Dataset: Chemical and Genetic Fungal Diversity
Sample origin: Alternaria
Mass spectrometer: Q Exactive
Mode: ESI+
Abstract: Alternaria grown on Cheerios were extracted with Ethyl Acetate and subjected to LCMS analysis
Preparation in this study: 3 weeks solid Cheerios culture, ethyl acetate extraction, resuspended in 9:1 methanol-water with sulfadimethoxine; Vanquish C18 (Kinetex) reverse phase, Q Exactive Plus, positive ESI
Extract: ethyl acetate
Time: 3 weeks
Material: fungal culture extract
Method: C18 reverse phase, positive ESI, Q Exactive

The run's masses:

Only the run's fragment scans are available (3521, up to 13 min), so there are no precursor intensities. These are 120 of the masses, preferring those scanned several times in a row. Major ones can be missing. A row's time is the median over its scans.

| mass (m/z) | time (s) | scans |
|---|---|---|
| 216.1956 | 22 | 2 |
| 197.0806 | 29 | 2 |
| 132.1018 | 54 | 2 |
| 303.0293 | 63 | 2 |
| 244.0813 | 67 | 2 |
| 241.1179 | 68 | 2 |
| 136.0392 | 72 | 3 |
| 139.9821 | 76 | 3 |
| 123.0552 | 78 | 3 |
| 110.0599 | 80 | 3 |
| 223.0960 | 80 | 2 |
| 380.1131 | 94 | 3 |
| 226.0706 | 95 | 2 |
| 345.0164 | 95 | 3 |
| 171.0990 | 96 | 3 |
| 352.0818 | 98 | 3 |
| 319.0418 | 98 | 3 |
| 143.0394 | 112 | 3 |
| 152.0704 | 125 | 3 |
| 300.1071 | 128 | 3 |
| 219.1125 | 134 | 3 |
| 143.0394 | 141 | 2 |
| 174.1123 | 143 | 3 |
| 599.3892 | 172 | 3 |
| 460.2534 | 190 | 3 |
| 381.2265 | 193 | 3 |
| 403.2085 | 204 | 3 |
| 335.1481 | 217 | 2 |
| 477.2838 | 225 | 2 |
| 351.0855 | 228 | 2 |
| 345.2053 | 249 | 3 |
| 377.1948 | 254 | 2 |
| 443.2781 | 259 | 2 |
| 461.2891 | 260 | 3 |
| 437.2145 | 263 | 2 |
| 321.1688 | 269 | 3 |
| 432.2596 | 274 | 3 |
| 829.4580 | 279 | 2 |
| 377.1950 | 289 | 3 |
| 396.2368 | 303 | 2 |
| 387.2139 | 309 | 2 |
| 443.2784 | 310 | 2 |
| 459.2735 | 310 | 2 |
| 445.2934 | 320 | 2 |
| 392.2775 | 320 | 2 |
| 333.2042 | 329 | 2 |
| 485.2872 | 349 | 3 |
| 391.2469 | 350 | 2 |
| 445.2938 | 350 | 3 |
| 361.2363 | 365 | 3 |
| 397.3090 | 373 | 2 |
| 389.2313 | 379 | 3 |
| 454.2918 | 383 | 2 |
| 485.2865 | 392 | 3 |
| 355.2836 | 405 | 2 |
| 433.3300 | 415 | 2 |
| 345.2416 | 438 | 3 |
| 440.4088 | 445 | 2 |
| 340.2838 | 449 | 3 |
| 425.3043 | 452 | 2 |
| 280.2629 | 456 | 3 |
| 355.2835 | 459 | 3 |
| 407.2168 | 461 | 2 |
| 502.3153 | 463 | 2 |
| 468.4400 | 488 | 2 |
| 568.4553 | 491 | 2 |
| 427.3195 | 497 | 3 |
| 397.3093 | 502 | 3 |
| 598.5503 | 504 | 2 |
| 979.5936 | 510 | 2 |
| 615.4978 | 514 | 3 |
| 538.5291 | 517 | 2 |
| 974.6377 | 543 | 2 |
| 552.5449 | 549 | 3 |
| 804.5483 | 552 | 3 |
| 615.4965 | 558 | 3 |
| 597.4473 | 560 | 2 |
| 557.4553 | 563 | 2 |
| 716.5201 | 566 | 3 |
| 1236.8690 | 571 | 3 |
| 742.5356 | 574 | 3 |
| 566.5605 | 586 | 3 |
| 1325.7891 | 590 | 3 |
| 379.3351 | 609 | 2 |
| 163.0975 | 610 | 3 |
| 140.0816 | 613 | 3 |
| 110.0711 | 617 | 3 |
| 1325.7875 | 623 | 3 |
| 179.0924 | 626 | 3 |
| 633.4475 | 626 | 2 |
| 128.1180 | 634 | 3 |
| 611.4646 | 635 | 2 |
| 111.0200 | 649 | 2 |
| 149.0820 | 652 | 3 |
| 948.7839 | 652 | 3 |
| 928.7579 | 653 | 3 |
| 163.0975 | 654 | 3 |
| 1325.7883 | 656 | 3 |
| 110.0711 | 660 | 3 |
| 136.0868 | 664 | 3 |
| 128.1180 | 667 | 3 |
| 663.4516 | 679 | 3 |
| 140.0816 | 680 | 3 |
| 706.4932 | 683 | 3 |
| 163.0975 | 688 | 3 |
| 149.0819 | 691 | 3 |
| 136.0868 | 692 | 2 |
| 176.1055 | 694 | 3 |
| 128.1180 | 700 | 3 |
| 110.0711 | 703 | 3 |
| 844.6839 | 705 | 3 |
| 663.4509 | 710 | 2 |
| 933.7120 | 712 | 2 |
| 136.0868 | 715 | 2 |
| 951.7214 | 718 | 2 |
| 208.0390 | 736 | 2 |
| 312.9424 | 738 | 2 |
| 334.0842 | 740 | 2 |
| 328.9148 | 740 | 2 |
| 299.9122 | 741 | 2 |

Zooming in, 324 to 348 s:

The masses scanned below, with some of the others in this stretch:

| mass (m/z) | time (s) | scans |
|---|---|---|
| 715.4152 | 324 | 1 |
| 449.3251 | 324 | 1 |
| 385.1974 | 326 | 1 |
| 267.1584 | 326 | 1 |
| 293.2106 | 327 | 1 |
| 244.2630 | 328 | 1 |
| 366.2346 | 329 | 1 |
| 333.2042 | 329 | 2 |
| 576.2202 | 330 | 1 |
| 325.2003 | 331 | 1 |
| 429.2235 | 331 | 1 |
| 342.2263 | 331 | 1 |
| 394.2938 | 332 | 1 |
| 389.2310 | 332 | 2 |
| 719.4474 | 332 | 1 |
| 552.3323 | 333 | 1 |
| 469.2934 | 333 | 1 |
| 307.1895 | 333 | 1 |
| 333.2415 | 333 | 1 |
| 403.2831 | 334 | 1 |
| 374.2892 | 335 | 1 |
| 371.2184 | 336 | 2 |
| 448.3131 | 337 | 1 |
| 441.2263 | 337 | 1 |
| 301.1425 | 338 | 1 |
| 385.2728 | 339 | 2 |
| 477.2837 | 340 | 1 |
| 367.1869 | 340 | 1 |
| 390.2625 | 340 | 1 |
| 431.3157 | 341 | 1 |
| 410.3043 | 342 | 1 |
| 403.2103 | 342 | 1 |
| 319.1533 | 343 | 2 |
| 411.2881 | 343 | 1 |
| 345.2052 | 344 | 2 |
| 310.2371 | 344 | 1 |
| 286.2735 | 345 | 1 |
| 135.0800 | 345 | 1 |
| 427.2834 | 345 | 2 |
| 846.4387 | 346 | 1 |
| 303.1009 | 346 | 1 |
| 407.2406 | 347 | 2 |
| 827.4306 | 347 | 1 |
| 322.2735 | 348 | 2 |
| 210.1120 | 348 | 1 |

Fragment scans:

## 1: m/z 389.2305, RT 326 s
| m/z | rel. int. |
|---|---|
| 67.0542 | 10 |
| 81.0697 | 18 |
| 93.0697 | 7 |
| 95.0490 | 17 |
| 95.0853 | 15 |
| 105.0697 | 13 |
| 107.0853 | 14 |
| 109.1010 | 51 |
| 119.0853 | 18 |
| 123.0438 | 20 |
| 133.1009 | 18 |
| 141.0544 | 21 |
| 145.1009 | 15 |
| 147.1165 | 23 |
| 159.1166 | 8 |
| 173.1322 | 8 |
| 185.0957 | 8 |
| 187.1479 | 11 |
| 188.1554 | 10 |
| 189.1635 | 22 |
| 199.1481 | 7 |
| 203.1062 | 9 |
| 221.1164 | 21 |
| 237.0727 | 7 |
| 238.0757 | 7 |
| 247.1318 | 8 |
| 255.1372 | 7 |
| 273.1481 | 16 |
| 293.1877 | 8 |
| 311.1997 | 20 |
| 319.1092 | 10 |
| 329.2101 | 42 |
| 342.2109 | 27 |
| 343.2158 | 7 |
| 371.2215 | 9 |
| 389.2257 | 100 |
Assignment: Mass differences fit C2H4O2 to 329.2101. Fragments with one fitting formula: 173.1322 C13H17+, 159.1166 C12H15+, 147.1165 C11H15+, 145.1009 C11H13+, 141.0544 C7H9O3+, 133.1009 C10H13+, 123.0438 C7H7O2+, 119.0853 C9H11+, 109.1010 C8H13+, 107.0853 C8H11+, 105.0697 C8H9+, 95.0853 C7H11+, 95.0490 C6H7O+, 93.0697 C7H9+, 81.0697 C6H9+, 67.0542 C5H7+.

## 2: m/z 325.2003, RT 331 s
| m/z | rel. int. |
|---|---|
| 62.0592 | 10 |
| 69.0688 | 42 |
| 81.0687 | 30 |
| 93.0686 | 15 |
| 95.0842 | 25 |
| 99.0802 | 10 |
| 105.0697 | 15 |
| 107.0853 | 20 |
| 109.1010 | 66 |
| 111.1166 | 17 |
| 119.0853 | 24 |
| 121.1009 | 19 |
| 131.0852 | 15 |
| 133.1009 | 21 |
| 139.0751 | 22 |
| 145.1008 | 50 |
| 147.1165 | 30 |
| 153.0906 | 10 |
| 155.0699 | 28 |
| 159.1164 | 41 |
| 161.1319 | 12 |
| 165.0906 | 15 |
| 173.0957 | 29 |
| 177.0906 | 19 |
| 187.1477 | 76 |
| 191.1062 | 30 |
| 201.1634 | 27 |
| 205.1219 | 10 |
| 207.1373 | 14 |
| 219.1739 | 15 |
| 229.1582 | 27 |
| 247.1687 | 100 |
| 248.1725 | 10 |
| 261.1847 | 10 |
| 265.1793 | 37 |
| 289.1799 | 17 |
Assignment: Ion formula C18H29O5+; adduct and structure open. (p = 1.00).
Assigned peaks:
289.1799 = C18H25O3+
265.1793 = C16H25O3+
261.1847 = C17H25O2+
247.1687 = C16H23O2+
229.1582 = C16H21O+
219.1739 = C15H23O+
207.1373 = C13H19O2+
205.1219 = C13H17O2+
201.1634 = C15H21+
191.1062 = C12H15O2+
187.1477 = C14H19+
177.0906 = C11H13O2+
173.0957 = C12H13O+
165.0906 = C10H13O2+
161.1319 = C12H17+
159.1164 = C12H15+
155.0699 = C8H11O3+
153.0906 = C9H13O2+
147.1165 = C11H15+
145.1008 = C11H13+
139.0751 = C8H11O2+
133.1009 = C10H13+
131.0852 = C10H11+
119.0853 = C9H11+
111.1166 = C8H15+
109.1010 = C8H13+
107.0853 = C8H11+
105.0697 = C8H9+
99.0802 = C6H11O+
69.0688 = C5H9+

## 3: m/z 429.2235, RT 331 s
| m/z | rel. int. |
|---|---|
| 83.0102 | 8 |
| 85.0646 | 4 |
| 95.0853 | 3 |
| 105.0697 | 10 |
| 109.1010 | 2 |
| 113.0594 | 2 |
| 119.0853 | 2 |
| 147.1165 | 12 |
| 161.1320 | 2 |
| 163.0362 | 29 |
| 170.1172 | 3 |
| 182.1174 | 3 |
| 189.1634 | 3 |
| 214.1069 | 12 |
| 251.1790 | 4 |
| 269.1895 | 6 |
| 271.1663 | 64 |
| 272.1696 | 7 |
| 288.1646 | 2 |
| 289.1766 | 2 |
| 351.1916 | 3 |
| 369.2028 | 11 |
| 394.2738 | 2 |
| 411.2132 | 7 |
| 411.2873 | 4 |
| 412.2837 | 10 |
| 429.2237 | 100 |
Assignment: C23H34NaO6+; most likely C23H34O6 as [M+Na]+. No structure assigned. (p = 0.81).
Assigned peaks:
429.2237 = C23H34NaO6+ precursor
411.2132 = C23H32NaO5+
369.2028 = C21H30NaO4+
271.1663 = C16H24NaO2+
269.1895 = C19H25O+
251.1790 = C19H23+
189.1634 = C14H21+
163.0362 = C7H8NaO3+
147.1165 = C11H15+
105.0697 = C8H9+
95.0853 = C7H11+
85.0646 = C5H9O+
83.0102 = C2H4NaO2+

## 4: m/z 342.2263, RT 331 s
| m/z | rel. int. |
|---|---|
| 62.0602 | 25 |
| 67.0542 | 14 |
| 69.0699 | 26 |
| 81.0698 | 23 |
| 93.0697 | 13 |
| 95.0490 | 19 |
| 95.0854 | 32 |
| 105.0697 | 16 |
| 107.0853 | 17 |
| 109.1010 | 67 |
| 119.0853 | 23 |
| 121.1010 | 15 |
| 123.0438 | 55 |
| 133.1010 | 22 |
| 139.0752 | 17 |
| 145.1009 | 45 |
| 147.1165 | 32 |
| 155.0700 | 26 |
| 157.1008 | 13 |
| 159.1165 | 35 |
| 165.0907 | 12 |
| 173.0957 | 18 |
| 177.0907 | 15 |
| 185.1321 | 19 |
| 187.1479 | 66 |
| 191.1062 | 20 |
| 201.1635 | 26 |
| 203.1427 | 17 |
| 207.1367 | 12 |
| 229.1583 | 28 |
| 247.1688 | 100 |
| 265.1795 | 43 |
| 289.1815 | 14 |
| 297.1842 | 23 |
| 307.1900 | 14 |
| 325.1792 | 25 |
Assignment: Ion formula C18H32NO5+; adduct and structure open. (p = 0.99).
Assigned peaks:
307.1900 = C18H27O4+
265.1795 = C16H25O3+
247.1688 = C16H23O2+
229.1583 = C16H21O+
207.1367 = C13H19O2+
201.1635 = C15H21+
187.1479 = C14H19+
185.1321 = C14H17+
177.0907 = C11H13O2+
173.0957 = C12H13O+
165.0907 = C10H13O2+
159.1165 = C12H15+
157.1008 = C12H13+
155.0700 = C8H11O3+
147.1165 = C11H15+
145.1009 = C11H13+
139.0752 = C8H11O2+
133.1010 = C10H13+
123.0438 = C7H7O2+
119.0853 = C9H11+
109.1010 = C8H13+
107.0853 = C8H11+
105.0697 = C8H9+
95.0854 = C7H11+
95.0490 = C6H7O+
93.0697 = C7H9+
81.0698 = C6H9+
69.0699 = C5H9+
67.0542 = C5H7+

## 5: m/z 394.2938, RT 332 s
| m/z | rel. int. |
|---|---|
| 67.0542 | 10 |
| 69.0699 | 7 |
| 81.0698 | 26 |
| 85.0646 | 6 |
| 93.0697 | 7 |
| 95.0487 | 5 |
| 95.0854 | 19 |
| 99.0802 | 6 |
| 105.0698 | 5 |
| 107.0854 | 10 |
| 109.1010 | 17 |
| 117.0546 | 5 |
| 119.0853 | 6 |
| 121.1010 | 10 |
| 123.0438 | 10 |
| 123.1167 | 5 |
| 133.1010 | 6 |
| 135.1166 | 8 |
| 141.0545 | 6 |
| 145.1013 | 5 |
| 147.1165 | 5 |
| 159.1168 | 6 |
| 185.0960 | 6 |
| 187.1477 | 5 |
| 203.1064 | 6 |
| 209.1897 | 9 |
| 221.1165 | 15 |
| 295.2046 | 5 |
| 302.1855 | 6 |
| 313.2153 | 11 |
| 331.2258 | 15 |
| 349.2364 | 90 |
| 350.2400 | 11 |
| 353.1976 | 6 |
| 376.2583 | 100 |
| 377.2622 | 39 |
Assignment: C23H40NO4+; most likely C23H36O4 as [M+NH4]+. No structure assigned. (p = 0.75).
Assigned peaks:
349.2364 = C21H33O4+
331.2258 = C21H31O3+
313.2153 = C21H29O2+
295.2046 = C21H27O+
221.1165 = C13H17O3+
209.1897 = C14H25O+
203.1064 = C13H15O2+
187.1477 = C14H19+
185.0960 = C13H13O+
159.1168 = C12H15+
147.1165 = C11H15+
145.1013 = C11H13+
141.0545 = C7H9O3+
135.1166 = C10H15+
133.1010 = C10H13+
123.1167 = C9H15+
123.0438 = C7H7O2+
119.0853 = C9H11+
117.0546 = C5H9O3+
109.1010 = C8H13+
107.0854 = C8H11+
105.0698 = C8H9+
99.0802 = C6H11O+
95.0854 = C7H11+
95.0487 = C6H7O+
93.0697 = C7H9+
85.0646 = C5H9O+
81.0698 = C6H9+
69.0699 = C5H9+
67.0542 = C5H7+

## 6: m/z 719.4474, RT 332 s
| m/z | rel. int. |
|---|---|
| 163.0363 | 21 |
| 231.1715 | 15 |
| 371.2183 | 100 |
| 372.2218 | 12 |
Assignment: Tentative composition C42H64NaO8+. (p = 0.67).
Assigned peaks:
371.2183 = C21H32NaO4+
231.1715 = C14H24NaO+
163.0363 = C7H8NaO3+

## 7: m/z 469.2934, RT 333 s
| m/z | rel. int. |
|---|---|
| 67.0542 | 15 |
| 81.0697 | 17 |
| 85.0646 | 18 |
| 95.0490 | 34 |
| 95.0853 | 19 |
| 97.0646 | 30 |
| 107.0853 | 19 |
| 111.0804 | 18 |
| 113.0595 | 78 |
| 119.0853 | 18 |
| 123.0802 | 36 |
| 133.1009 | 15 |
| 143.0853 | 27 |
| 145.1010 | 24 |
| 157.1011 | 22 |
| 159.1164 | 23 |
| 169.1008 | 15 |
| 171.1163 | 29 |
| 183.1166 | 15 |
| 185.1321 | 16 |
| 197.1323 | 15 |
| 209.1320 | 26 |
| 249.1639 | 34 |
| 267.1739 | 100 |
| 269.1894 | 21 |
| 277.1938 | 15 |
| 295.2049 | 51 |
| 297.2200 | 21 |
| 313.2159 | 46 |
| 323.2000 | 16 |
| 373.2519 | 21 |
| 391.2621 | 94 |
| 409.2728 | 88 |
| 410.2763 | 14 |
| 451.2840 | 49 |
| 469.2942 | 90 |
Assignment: Ion formula C29H41O5+; adduct and structure open. (p = 0.98). Likely class: Steroids and steroid derivatives.
Assigned peaks:
469.2942 = C29H41O5+ precursor
451.2840 = C29H39O4+
409.2728 = C27H37O3+
391.2621 = C27H35O2+
373.2519 = C27H33O+
323.2000 = C22H27O2+
313.2159 = C21H29O2+
297.2200 = C21H29O+
295.2049 = C21H27O+
277.1938 = C21H25+
269.1894 = C19H25O+
267.1739 = C19H23O+
249.1639 = C19H21+
209.1320 = C16H17+
197.1323 = C15H17+
185.1321 = C14H17+
183.1166 = C14H15+
171.1163 = C13H15+
169.1008 = C13H13+
159.1164 = C12H15+
157.1011 = C12H13+
145.1010 = C11H13+
143.0853 = C11H11+
133.1009 = C10H13+
123.0802 = C8H11O+
119.0853 = C9H11+
113.0595 = C6H9O2+
111.0804 = C7H11O+
107.0853 = C8H11+
97.0646 = C6H9O+
95.0853 = C7H11+
95.0490 = C6H7O+
85.0646 = C5H9O+
81.0697 = C6H9+
67.0542 = C5H7+

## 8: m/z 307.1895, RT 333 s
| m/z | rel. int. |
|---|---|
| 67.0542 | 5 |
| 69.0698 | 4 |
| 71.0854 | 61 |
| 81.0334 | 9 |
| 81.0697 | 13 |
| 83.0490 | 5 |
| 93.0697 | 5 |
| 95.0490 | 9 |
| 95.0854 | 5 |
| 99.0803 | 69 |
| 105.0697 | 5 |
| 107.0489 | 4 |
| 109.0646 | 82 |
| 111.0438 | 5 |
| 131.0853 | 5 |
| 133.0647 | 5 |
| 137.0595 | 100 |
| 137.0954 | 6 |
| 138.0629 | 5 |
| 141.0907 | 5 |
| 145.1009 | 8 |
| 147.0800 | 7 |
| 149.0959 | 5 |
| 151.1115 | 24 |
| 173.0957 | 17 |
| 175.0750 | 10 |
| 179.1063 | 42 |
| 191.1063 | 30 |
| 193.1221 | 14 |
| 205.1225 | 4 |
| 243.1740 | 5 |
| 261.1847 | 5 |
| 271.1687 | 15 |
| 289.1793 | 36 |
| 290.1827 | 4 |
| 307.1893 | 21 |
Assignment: Ion formula C18H27O4+; adduct and structure open. (p = 1.00).
Assigned peaks:
307.1893 = C18H27O4+ precursor
289.1793 = C18H25O3+
271.1687 = C18H23O2+
261.1847 = C17H25O2+
243.1740 = C17H23O+
205.1225 = C13H17O2+
193.1221 = C12H17O2+
191.1063 = C12H15O2+
179.1063 = C11H15O2+
175.0750 = C11H11O2+
173.0957 = C12H13O+
151.1115 = C10H15O+
149.0959 = C10H13O+
147.0800 = C10H11O+
145.1009 = C11H13+
141.0907 = C8H13O2+
137.0954 = C9H13O+
137.0595 = C8H9O2+
133.0647 = C9H9O+
131.0853 = C10H11+
111.0438 = C6H7O2+
109.0646 = C7H9O+
107.0489 = C7H7O+
105.0697 = C8H9+
99.0803 = C6H11O+
95.0854 = C7H11+
95.0490 = C6H7O+
93.0697 = C7H9+
83.0490 = C5H7O+
81.0697 = C6H9+
81.0334 = C5H5O+
71.0854 = C5H11+
69.0698 = C5H9+
67.0542 = C5H7+

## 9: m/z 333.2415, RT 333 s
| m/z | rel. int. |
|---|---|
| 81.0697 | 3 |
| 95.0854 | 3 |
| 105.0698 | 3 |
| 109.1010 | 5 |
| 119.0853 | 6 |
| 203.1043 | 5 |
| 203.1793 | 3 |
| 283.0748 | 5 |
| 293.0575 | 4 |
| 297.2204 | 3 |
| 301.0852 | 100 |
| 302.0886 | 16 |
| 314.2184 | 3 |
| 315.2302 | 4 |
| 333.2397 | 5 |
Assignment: Tentative composition C21H33O3+. Much of the strong signal is not assigned to this ion.

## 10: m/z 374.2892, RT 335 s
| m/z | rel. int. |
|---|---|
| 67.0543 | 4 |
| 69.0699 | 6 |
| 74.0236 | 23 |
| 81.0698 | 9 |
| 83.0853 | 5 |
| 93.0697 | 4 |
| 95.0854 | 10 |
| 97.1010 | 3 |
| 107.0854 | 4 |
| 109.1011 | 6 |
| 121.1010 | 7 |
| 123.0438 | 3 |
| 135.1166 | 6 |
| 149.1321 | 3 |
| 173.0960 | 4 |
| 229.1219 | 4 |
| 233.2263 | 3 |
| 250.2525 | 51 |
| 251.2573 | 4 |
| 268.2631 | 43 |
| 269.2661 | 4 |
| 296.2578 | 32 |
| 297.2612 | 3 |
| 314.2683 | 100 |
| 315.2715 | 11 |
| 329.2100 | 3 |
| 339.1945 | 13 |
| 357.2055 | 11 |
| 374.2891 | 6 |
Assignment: C20H40NO5+; most likely C20H39NO5 as [M+H]+. No structure assigned. (p = 0.96). Likely class: Carboxylic acids and derivatives.
Assigned peaks:
374.2891 = C20H40NO5+ precursor
314.2683 = C18H36NO3+
296.2578 = C18H34NO2+
268.2631 = C17H34NO+
250.2525 = C17H32N+
173.0960 = C12H13O+
135.1166 = C10H15+
109.1011 = C8H13+
107.0854 = C8H11+
95.0854 = C7H11+
93.0697 = C7H9+
83.0853 = C6H11+
81.0698 = C6H9+
74.0236 = C2H4NO2+
69.0699 = C5H9+
67.0543 = C5H7+
Chance of each structure for C20H39NO5 [M+H]+:
CCCCCCCCCCCCCC(CC(O)C(N)C(=O)O)OC(C)=O (in silico): 12%
not listed: 88%

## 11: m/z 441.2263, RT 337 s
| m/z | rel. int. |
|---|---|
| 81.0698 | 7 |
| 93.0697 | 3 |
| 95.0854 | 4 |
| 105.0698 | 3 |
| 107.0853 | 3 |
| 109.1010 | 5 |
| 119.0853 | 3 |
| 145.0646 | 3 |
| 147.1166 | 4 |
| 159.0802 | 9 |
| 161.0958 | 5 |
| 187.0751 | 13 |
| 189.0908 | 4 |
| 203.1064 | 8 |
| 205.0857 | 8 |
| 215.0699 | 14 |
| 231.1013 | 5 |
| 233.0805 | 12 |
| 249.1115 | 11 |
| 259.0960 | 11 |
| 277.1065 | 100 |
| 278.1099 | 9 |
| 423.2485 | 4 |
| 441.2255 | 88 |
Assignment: Ion formula C26H33O6+; adduct and structure open. (p = 0.97).
Assigned peaks:
441.2255 = C26H33O6+ precursor
277.1065 = C15H17O5+
259.0960 = C15H15O4+
249.1115 = C14H17O4+
233.0805 = C13H13O4+
231.1013 = C14H15O3+
215.0699 = C13H11O3+
205.0857 = C12H13O3+
203.1064 = C13H15O2+
189.0908 = C12H13O2+
187.0751 = C12H11O2+
161.0958 = C11H13O+
159.0802 = C11H11O+
109.1010 = C8H13+
95.0854 = C7H11+
81.0698 = C6H9+

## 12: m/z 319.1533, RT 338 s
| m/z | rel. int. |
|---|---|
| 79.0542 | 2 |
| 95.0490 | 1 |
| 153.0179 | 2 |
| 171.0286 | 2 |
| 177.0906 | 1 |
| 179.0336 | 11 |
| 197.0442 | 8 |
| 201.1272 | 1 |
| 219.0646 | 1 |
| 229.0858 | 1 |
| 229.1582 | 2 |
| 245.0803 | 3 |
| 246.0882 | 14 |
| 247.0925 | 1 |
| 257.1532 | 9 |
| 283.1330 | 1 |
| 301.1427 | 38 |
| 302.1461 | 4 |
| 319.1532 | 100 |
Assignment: Ion formula C18H23O5+; adduct and structure open. Possibly formed in the source. (p = 0.99).
Assigned peaks:
319.1532 = C18H23O5+ precursor
301.1427 = C18H21O4+
257.1532 = C17H21O2+
246.0882 = C14H14O4+•
245.0803 = C14H13O4+
229.1582 = C16H21O+
197.0442 = C9H9O5+
179.0336 = C9H7O4+
171.0286 = C7H7O5+
153.0179 = C7H5O4+
79.0542 = C6H7+

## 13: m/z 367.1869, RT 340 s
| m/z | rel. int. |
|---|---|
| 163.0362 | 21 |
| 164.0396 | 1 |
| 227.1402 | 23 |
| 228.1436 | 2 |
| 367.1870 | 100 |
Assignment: C21H28NaO4+; most likely C21H28O4 as [M+Na]+. No structure assigned. (p = 0.90).
Assigned peaks:
367.1870 = C21H28NaO4+ precursor
227.1402 = C14H20NaO+
163.0362 = C7H8NaO3+
Chance of each structure for C21H28O4 [M+Na]+:
CC1CC(=O)C2=C(O1)OC1(C)CCC3C(C)(C)C=CC(=O)C3(C)C1C2: 16%
CC1CC2=C(CC3C(C)(CCC4C(C)(C)C=CC(=O)C43C)O2)C(=O)O1: 9%
CC(C=O)=CCCC(C)C1=CCC2(C)OC3=C(CC12)C(=O)CCC3O: 5%
not listed: 70%

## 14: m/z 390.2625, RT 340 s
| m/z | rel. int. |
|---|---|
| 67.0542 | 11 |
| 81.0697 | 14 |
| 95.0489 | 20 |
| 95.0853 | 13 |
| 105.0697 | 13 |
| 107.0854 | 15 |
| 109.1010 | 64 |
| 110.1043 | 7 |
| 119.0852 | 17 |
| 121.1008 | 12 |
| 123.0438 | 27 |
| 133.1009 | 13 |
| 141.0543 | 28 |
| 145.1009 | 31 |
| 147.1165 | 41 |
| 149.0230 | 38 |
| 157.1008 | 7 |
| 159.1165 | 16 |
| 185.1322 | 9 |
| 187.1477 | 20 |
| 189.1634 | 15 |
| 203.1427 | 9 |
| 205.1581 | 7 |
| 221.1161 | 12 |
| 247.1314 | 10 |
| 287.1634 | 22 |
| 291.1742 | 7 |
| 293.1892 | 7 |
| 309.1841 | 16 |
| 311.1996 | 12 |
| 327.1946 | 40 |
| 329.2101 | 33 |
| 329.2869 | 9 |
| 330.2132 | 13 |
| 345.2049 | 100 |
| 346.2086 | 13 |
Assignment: C23H36NO4+; most likely C23H32O4 as [M+NH4]+. No structure assigned. (p = 0.95).
Assigned peaks:
345.2049 = C21H29O4+
329.2101 = C21H29O3+
327.1946 = C21H27O3+
311.1996 = C21H27O2+
309.1841 = C21H25O2+
293.1892 = C21H25O+
291.1742 = C21H23O+
287.1634 = C18H23O3+
221.1161 = C13H17O3+
205.1581 = C14H21O+
203.1427 = C14H19O+
189.1634 = C14H21+
187.1477 = C14H19+
185.1322 = C14H17+
159.1165 = C12H15+
157.1008 = C12H13+
149.0230 = C8H5O3+
147.1165 = C11H15+
145.1009 = C11H13+
141.0543 = C7H9O3+
133.1009 = C10H13+
123.0438 = C7H7O2+
119.0852 = C9H11+
109.1010 = C8H13+
107.0854 = C8H11+
105.0697 = C8H9+
95.0853 = C7H11+
95.0489 = C6H7O+
81.0697 = C6H9+
67.0542 = C5H7+

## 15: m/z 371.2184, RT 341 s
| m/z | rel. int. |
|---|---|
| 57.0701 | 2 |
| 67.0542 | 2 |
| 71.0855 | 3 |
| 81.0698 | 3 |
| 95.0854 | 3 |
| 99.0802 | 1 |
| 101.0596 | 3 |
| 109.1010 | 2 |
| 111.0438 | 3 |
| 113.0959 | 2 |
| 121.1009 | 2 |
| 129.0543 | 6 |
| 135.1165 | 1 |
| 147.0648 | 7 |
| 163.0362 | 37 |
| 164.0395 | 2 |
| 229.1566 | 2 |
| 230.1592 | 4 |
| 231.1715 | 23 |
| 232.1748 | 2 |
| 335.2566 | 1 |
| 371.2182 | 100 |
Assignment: C21H32NaO4+; most likely C21H32O4 as [M+Na]+. No structure assigned. (p = 0.93).
Assigned peaks:
371.2182 = C21H32NaO4+ precursor
231.1715 = C14H24NaO+
229.1566 = C14H22NaO+
163.0362 = C7H8NaO3+
147.0648 = C6H11O4+
129.0543 = C6H9O3+
113.0959 = C7H13O+
111.0438 = C6H7O2+
109.1010 = C8H13+
101.0596 = C5H9O2+
95.0854 = C7H11+
81.0698 = C6H9+
71.0855 = C5H11+
67.0542 = C5H7+
57.0701 = C4H9+

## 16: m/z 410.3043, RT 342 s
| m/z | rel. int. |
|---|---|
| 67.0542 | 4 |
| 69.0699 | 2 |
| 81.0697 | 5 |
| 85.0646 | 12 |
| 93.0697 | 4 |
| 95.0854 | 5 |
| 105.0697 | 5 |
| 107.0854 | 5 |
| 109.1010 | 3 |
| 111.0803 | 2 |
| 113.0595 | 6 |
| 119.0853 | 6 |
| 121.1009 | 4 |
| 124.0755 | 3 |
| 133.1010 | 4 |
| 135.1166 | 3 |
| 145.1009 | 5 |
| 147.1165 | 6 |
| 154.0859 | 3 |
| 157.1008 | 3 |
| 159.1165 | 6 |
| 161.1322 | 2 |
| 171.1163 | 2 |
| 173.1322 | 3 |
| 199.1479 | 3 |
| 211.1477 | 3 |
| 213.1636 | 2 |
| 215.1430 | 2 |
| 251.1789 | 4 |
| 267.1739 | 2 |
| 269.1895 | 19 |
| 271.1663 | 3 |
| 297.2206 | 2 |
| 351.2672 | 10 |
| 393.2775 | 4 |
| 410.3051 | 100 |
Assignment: Tentative composition C27H40NO2+. (p = 0.63).
Assigned peaks:
410.3051 = C27H40NO2+ precursor
393.2775 = C27H37O2+
351.2672 = C25H35O+
297.2206 = C21H29O+
269.1895 = C19H25O+
267.1739 = C19H23O+
251.1789 = C19H23+
215.1430 = C15H19O+
213.1636 = C16H21+
211.1477 = C16H19+
199.1479 = C15H19+
173.1322 = C13H17+
171.1163 = C13H15+
161.1322 = C12H17+
159.1165 = C12H15+
157.1008 = C12H13+
154.0859 = C8H12NO2+
147.1165 = C11H15+
145.1009 = C11H13+
135.1166 = C10H15+
133.1010 = C10H13+
124.0755 = C7H10NO+
119.0853 = C9H11+
113.0595 = C6H9O2+
111.0803 = C7H11O+
109.1010 = C8H13+
107.0854 = C8H11+
105.0697 = C8H9+
95.0854 = C7H11+
93.0697 = C7H9+
85.0646 = C5H9O+
81.0697 = C6H9+
69.0699 = C5H9+
67.0542 = C5H7+

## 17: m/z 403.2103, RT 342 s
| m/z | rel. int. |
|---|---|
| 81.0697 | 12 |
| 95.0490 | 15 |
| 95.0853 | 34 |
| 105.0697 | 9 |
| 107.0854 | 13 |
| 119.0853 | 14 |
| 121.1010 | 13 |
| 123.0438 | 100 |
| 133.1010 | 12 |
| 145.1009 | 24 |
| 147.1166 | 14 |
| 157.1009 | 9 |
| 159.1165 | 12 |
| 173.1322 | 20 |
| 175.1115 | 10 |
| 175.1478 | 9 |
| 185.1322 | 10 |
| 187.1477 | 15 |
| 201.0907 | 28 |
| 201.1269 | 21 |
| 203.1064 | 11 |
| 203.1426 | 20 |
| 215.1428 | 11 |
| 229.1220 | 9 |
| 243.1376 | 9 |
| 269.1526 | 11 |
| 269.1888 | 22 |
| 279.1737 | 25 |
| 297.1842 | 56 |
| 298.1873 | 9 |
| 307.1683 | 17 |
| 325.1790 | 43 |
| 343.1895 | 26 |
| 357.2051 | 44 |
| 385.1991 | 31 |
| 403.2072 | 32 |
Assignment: Ion formula C23H31O6+; adduct and structure open. (p = 1.00). Likely class: Prenol lipids.
Assigned peaks:
403.2072 = C23H31O6+ precursor
385.1991 = C23H29O5+
357.2051 = C22H29O4+
343.1895 = C21H27O4+
325.1790 = C21H25O3+
307.1683 = C21H23O2+
297.1842 = C20H25O2+
279.1737 = C20H23O+
269.1888 = C19H25O+
269.1526 = C18H21O2+
243.1376 = C16H19O2+
229.1220 = C15H17O2+
215.1428 = C15H19O+
203.1426 = C14H19O+
203.1064 = C13H15O2+
201.1269 = C14H17O+
201.0907 = C13H13O2+
187.1477 = C14H19+
185.1322 = C14H17+
175.1478 = C13H19+
175.1115 = C12H15O+
173.1322 = C13H17+
159.1165 = C12H15+
157.1009 = C12H13+
147.1166 = C11H15+
145.1009 = C11H13+
133.1010 = C10H13+
123.0438 = C7H7O2+
119.0853 = C9H11+
107.0854 = C8H11+
105.0697 = C8H9+
95.0853 = C7H11+
95.0490 = C6H7O+
81.0697 = C6H9+

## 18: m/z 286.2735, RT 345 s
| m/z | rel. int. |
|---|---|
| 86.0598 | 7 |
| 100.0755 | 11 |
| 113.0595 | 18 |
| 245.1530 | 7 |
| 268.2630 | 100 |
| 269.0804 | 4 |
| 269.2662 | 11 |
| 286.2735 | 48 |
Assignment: C17H36NO2+; most likely C17H35NO2 as [M+H]+. No structure assigned. (p = 0.93).
Assigned peaks:
286.2735 = C17H36NO2+ precursor
268.2630 = C17H34NO+
113.0595 = C6H9O2+
100.0755 = C5H10NO+
86.0598 = C4H8NO+

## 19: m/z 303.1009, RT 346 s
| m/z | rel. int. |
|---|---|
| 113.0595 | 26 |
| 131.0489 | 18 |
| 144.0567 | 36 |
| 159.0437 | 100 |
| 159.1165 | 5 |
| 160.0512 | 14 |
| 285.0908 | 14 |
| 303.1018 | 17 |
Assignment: Ion formula C20H15O3+; adduct and structure open. (p = 1.00).
Assigned peaks:
303.1018 = C20H15O3+ precursor
285.0908 = C20H13O2+
160.0512 = C10H8O2+•
159.0437 = C10H7O2+
144.0567 = C10H8O+•
131.0489 = C9H7O+

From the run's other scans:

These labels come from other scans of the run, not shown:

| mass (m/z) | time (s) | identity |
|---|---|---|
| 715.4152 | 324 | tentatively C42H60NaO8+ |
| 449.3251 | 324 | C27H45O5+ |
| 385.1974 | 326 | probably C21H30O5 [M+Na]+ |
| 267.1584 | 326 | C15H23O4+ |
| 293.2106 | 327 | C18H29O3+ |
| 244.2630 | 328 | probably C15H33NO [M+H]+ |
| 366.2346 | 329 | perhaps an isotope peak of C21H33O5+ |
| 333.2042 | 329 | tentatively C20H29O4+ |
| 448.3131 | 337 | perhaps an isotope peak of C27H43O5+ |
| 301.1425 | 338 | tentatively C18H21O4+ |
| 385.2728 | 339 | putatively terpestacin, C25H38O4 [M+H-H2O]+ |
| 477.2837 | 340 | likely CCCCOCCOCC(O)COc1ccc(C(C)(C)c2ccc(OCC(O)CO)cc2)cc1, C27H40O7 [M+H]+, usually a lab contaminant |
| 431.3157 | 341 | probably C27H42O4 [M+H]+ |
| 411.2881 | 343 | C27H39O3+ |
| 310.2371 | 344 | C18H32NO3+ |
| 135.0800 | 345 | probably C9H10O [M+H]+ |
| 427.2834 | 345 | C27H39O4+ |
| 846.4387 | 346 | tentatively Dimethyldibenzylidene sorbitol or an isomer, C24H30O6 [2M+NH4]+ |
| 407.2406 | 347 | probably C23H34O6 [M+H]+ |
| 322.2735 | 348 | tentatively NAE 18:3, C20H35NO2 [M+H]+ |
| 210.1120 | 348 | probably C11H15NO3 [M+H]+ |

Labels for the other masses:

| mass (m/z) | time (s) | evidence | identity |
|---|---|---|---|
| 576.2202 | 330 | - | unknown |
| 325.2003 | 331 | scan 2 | C18H29O5+ |
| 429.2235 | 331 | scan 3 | probably C23H34O6 [M+Na]+ |
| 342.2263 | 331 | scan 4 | C18H32NO5+ |
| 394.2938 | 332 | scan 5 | probably C23H36O4 [M+NH4]+ |
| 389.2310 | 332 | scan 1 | unknown |
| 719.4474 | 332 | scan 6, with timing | probably [2M+Na]+ of the molecule that gives 371.2184 (C21H32O4) |
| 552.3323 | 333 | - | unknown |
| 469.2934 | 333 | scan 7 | C29H41O5+ |
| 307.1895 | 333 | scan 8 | C18H27O4+ |
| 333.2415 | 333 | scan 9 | tentatively C21H33O3+ (the spectrum may be mixed) |
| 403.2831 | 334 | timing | probably [M+H]+ of the molecule that gives 385.2728 (putatively terpestacin) |
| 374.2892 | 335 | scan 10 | probably C20H39NO5 [M+H]+ |
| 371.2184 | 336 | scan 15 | probably C21H32O4 [M+Na]+ |
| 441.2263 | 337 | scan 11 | C26H33O6+ |
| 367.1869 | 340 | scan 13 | probably C21H28O4 [M+Na]+ |
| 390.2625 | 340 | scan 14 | probably C23H32O4 [M+NH4]+ |
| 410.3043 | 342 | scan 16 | tentatively C27H40NO2+ |
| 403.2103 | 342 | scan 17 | C23H31O6+ |
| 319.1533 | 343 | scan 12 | C18H23O5+ |
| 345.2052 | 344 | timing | probably [M+H]+ of the molecule that gives 367.1869 (C21H28O4) |
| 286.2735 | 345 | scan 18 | probably C17H35NO2 [M+H]+ |
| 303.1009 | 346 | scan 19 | C20H15O3+ |
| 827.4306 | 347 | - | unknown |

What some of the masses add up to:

- At 336 s, 2 masses probably come from one molecule, C21H32O4: 371.2184 [M+Na]+ and 719.4474 [2M+Na]+.
- At 339 s, 2 masses probably come from one molecule, putatively terpestacin (C25H38O4): 385.2728 [M+H-H2O]+ and 403.2831 [M+H]+.
- At 340 s, 2 masses probably come from one molecule, C21H28O4: 367.1869 [M+Na]+ and 345.2052 [M+H]+.